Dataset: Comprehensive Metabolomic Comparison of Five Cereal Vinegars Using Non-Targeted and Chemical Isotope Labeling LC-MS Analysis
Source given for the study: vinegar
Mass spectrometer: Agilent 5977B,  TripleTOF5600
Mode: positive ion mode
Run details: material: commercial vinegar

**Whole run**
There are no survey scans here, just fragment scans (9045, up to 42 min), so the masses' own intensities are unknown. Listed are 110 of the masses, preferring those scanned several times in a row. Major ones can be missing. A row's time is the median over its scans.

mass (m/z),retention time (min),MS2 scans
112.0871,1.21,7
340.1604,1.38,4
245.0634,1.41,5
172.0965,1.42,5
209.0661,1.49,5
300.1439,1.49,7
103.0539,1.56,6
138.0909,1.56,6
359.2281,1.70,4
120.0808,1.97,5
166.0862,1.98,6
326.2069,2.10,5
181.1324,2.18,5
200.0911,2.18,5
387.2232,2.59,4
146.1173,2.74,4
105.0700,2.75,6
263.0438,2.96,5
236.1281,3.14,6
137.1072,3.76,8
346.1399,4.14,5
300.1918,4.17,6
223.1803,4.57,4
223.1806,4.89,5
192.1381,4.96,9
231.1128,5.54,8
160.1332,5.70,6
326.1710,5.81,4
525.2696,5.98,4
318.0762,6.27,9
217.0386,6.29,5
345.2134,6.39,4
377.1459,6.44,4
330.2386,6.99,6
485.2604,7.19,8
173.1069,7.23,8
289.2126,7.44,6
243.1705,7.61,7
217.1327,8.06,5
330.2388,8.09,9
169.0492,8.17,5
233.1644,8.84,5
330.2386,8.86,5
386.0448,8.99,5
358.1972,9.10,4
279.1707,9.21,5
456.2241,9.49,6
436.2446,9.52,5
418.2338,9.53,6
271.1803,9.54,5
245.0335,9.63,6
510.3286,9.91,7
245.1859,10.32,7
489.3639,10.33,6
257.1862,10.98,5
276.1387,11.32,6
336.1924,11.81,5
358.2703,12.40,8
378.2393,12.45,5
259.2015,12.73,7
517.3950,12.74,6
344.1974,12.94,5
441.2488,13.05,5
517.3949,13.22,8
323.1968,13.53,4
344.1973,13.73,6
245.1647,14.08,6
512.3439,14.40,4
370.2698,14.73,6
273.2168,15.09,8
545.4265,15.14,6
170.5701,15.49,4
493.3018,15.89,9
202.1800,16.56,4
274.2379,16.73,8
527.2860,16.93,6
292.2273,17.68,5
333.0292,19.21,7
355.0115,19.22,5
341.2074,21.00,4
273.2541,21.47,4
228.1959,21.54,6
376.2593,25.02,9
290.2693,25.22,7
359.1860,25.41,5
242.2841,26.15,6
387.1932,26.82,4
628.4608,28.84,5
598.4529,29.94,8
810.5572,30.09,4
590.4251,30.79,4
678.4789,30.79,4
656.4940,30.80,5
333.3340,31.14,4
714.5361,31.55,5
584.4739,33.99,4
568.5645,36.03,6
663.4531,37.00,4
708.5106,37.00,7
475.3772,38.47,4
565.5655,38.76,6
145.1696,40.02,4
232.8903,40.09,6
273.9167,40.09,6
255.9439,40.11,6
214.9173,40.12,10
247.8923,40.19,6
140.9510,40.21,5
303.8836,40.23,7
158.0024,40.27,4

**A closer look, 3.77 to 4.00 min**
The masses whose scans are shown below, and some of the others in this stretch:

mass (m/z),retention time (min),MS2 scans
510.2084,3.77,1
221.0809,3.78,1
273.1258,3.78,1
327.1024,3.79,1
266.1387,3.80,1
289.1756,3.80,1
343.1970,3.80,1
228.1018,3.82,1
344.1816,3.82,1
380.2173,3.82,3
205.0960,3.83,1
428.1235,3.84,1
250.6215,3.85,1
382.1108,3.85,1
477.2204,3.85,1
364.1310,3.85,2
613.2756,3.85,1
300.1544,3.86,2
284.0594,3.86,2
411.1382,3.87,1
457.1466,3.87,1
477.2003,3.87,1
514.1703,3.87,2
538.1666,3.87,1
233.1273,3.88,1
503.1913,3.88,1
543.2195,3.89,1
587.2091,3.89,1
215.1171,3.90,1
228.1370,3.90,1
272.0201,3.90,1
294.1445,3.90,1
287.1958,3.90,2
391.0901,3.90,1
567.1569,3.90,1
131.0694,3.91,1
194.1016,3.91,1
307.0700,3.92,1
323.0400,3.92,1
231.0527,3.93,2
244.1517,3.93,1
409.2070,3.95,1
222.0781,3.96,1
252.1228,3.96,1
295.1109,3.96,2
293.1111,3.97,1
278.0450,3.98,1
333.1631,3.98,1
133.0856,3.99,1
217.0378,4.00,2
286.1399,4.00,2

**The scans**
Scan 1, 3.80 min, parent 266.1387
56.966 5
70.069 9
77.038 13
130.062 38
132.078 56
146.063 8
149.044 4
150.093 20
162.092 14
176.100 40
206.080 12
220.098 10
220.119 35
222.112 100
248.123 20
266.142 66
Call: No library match. No formula scored well. Small ions: 150.093 C9H12NO+, 77.038 C6H5+.

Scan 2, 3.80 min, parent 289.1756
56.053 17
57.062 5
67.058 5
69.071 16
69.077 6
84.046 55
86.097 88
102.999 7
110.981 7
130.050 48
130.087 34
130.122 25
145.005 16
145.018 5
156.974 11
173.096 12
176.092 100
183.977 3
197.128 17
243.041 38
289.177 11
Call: Ion C13H25N2O5+, likely [M+H]+ of C13H24N2O5; structure open. Likely class: Carboxylic acids and derivatives.
Peak formulas, by exact mass: 289.177 precursor | 197.128 C10H17N2O2+ (loss of C3H8O3) | 176.092 C7H14NO4+ (loss of C6H11NO) | 173.096 C12H13O+ | 130.122 C7H16NO+ (loss of C6H9NO4) | 130.087 C6H12NO2+ (loss of C7H13NO3) | 130.050 C5H8NO3+ (loss of C8H17NO2) | 86.097 C5H12N+ | 84.046 C4H6NO+
Ranked candidates for C13H24N2O5 [M+H]+: 0.16 CCOC(=O)CCC(NC(=O)C(N)CC(C)C)C(=O)O (in silico) | 0.84 something else

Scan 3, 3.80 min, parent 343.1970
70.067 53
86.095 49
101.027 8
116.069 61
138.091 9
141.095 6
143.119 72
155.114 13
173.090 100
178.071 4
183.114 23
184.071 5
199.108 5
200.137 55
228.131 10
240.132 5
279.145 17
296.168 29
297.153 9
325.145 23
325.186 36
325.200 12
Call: Best ion formula, uncertain: C15H27N4O5+.

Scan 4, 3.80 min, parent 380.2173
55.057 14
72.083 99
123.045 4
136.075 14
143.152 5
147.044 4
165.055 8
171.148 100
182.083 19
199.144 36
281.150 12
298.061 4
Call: [M+H]+ of C19H29N3O5; a weak lead is Val-Val-Tyr, CC(C)C(N)C(=O)NC(C(=O)NC(Cc1ccc(O)cc1)C(=O)O)C(C)C or something close to it. Likely class: Polypeptides.
Peak formulas, by exact mass: 281.150 C14H21N2O4+ (loss of C5H9NO) | 199.144 C10H19N2O2+ (loss of C9H11NO3) | 182.083 C12H10N2+• | 171.148 C9H19N2O+ | 165.055 C9H9O3+ | 123.045 C7H7O2+
Ranked candidates for C19H29N3O5 [M+H]+: 0.41 Val-Val-Tyr, CC(C)C(N)C(=O)NC(C(=O)NC(Cc1ccc(O)cc1)C(=O)O)C(C)C | 0.59 something else

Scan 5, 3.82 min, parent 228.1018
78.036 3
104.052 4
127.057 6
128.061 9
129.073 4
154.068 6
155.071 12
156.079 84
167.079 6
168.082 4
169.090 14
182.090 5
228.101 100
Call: Best ion formula, uncertain: C14H14NO2+. Another ion of the same compound would help confirm this.

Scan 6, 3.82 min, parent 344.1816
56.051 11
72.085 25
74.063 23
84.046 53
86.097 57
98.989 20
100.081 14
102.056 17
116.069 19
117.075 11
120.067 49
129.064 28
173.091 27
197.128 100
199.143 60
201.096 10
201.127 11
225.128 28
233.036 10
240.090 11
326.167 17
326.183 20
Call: Ion C15H26N3O6+, likely [M+H]+ of C15H25N3O6; structure open.
Peak formulas, by exact mass: 240.090 C14H12N2O2+• | 225.128 C14H15N3+• | 201.127 C14H17O+ | 199.143 C10H19N2O2+ (loss of C5H7NO4) | 197.128 C10H17N2O2+ (loss of C5H9NO4) | 173.091 C7H13N2O3+ (loss of C8H13NO3) | 102.056 C4H8NO2+ | 86.097 C5H12N+

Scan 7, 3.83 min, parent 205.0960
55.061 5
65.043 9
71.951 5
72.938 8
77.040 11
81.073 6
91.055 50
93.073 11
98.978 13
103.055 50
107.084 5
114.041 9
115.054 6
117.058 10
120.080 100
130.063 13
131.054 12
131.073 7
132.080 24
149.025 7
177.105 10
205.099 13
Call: Best ion formula, uncertain: C11H13N2O2+. The call may need more than this one scan.
Peak formulas, by exact mass: 205.099 precursor | 120.080 C8H10N+ (loss of C3H3NO2) | 115.054 C9H7+ (loss of C2H6N2O2) | 103.055 C8H7+ (loss of C3H6N2O2) | 91.055 C7H7+ (loss of C4H6N2O2)

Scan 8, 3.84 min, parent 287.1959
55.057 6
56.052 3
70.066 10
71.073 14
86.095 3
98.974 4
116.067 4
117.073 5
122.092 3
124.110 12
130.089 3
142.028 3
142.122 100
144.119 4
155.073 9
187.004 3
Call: Best ion formula, uncertain: C14H27N2O4+. This scan alone may not settle the call.

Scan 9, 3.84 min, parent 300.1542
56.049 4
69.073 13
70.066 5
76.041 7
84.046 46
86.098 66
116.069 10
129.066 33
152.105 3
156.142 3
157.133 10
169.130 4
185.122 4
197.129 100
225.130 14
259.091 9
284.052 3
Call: Ion C13H22N3O5+, likely [M+H]+ of C13H21N3O5; structure open.
Peak formulas, by exact mass: 197.129 C10H17N2O2+ (loss of C3H5NO3) | 157.133 C8H17N2O+ (loss of C5H5NO4) | 129.066 C5H9N2O2+ (loss of C8H13NO3) | 86.098 C5H12N+ | 84.046 C4H6NO+ | 70.066 C4H8N+

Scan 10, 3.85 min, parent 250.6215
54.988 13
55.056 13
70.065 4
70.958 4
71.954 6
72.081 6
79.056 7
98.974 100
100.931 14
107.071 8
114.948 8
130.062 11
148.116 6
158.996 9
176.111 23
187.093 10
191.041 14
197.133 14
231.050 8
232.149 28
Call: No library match. No formula scored well.

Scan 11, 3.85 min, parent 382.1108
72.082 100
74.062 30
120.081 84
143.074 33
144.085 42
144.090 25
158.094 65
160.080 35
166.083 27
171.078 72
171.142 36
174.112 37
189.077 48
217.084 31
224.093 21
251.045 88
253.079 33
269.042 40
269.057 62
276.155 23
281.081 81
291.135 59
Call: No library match. No formula scored well. Small ions: 120.081 C8H10N+, 72.082 C4H10N+. Possible markers: 120.081 (phenylalanine immonium).

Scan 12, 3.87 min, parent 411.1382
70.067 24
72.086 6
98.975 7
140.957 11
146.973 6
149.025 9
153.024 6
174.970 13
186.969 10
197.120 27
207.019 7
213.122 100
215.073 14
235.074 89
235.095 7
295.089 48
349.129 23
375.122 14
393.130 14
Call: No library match. Ranked ion formulas (unconfirmed): C17H28N2NaO4S2+ 0.09. Mass differences fit H2O to 393.130.

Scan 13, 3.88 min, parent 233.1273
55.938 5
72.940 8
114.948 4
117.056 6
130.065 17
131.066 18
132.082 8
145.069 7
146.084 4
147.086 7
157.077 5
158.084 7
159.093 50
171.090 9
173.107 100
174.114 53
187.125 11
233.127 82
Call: Ion C13H17N2O2+, likely [M+H]+ of C13H16N2O2; structure open.
Peak formulas, by exact mass: 233.127 precursor | 187.125 C12H15N2+ (loss of CH2O2) | 174.114 C11H14N2+• | 173.107 C11H13N2+ (loss of C2H4O2) | 159.093 C10H11N2+ (loss of C3H6O2) | 157.077 C10H9N2+ (loss of C3H8O2) | 132.082 C9H10N+ (loss of C4H7NO2) | 130.065 C9H8N+ (loss of C4H9NO2)

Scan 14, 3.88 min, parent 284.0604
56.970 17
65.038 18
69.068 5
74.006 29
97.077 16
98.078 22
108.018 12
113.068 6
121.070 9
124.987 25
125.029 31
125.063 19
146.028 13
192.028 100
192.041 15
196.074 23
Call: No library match. No formula scored well. Small ions: 108.018 C4H2N3O+, 65.038 C5H5+.

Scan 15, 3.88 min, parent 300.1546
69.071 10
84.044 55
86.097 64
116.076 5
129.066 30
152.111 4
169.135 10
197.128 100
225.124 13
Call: Ion C13H22N3O5+, likely [M+H]+ of C13H21N3O5; structure open.
Peak formulas, by exact mass: 225.124 C11H17N2O3+ (loss of C2H5NO2) | 197.128 C10H17N2O2+ (loss of C3H5NO3) | 169.135 C9H17N2O+ (loss of C4H5NO4) | 129.066 C5H9N2O2+ (loss of C8H13NO3) | 86.097 C5H12N+ | 84.044 C4H6NO+

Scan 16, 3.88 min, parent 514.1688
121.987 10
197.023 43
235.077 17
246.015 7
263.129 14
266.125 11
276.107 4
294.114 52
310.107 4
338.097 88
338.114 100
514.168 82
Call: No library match. Ranked ion formulas (unconfirmed): C24H29NNaO10+ 0.24.

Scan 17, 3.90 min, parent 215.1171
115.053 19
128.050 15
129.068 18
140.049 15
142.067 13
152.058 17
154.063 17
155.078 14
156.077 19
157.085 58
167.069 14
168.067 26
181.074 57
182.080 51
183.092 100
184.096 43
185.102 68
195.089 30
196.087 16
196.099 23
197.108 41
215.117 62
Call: Ion C13H15N2O+, likely [M+H]+ of C13H14N2O; structure open. Much of the strong signal is not assigned to this ion.

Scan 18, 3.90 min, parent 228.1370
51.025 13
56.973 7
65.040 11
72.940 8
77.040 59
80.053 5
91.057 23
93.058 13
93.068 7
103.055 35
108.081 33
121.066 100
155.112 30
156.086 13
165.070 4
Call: Ion C15H18NO+, likely [M+H]+ of C15H17NO; structure open.
Peak formulas, by exact mass: 121.066 C8H9O+ (loss of C7H9N) | 108.081 C7H10N+ (loss of C8H8O) | 103.055 C8H7+ (loss of C7H11NO) | 93.058 C6H7N+•

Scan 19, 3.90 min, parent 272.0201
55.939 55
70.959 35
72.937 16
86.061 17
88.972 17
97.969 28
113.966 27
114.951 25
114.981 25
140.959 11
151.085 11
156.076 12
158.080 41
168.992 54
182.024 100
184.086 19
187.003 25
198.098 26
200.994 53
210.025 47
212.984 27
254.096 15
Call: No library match. No formula scored well.

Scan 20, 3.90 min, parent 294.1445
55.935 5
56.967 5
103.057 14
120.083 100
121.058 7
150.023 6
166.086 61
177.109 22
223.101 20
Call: Ion formula C14H20N3O4+; adduct and structure open. This scan alone may not settle the call. Much of the strong signal is not assigned to this ion.

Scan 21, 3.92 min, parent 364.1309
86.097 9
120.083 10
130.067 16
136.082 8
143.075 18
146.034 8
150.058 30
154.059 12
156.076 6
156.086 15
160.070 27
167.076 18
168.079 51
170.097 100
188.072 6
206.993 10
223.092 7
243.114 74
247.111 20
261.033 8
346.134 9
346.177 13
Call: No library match. No formula scored well. Small ions: 170.097 C12H12N+, 86.097 C5H12N+.

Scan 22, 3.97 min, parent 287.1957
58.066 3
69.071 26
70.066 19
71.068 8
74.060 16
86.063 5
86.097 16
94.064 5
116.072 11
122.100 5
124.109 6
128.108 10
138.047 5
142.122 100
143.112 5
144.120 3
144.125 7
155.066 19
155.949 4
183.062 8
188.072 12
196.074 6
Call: Ion C14H27N2O4+, likely [M+H]+ of C14H26N2O4; structure open. Likely class: Carboxylic acids and derivatives.
Peak formulas, by exact mass: 142.122 C8H16NO+ (loss of C6H11NO3) | 116.072 C5H10NO2+ (loss of C9H17NO2) | 86.097 C5H12N+ | 74.060 C3H8NO+ | 70.066 C4H8N+

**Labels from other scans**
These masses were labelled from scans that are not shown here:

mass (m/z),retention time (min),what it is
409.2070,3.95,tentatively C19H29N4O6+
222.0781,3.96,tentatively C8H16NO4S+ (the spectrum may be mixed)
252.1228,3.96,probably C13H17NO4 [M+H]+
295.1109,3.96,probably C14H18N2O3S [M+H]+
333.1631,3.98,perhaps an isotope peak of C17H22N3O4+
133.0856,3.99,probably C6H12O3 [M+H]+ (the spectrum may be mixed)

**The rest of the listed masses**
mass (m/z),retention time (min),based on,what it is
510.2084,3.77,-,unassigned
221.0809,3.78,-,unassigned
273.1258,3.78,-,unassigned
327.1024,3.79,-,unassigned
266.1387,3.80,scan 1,unassigned
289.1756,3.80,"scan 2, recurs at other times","probably C13H24N2O5 [M+H]+ (perhaps background, or a peak's tail)"
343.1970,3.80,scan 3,tentatively C15H27N4O5+
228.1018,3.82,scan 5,tentatively C14H14NO2+
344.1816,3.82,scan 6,probably C15H25N3O6 [M+H]+
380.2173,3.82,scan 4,"tentatively Val-Val-Tyr or an isomer, C19H29N3O5 [M+H]+"
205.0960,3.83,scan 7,tentatively C11H13N2O2+
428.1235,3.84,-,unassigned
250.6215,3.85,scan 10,unassigned
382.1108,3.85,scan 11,unassigned
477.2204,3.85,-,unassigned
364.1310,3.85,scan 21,unassigned
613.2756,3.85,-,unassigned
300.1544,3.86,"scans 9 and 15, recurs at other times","probably C13H21N3O5 [M+H]+ (perhaps background, or a peak's tail)"
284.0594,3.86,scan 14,unassigned
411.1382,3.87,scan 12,unassigned
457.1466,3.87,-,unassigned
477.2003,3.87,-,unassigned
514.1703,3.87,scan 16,unassigned
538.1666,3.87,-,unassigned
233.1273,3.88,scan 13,probably C13H16N2O2 [M+H]+
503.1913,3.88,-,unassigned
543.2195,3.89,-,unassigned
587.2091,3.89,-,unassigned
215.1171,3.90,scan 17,probably C13H14N2O [M+H]+ (the spectrum may be mixed)
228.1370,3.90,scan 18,probably C15H17NO [M+H]+
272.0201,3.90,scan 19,unassigned
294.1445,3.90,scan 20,probably C14H20N3O4+ (the spectrum may be mixed)
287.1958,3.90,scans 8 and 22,probably C14H26N2O4 [M+H]+
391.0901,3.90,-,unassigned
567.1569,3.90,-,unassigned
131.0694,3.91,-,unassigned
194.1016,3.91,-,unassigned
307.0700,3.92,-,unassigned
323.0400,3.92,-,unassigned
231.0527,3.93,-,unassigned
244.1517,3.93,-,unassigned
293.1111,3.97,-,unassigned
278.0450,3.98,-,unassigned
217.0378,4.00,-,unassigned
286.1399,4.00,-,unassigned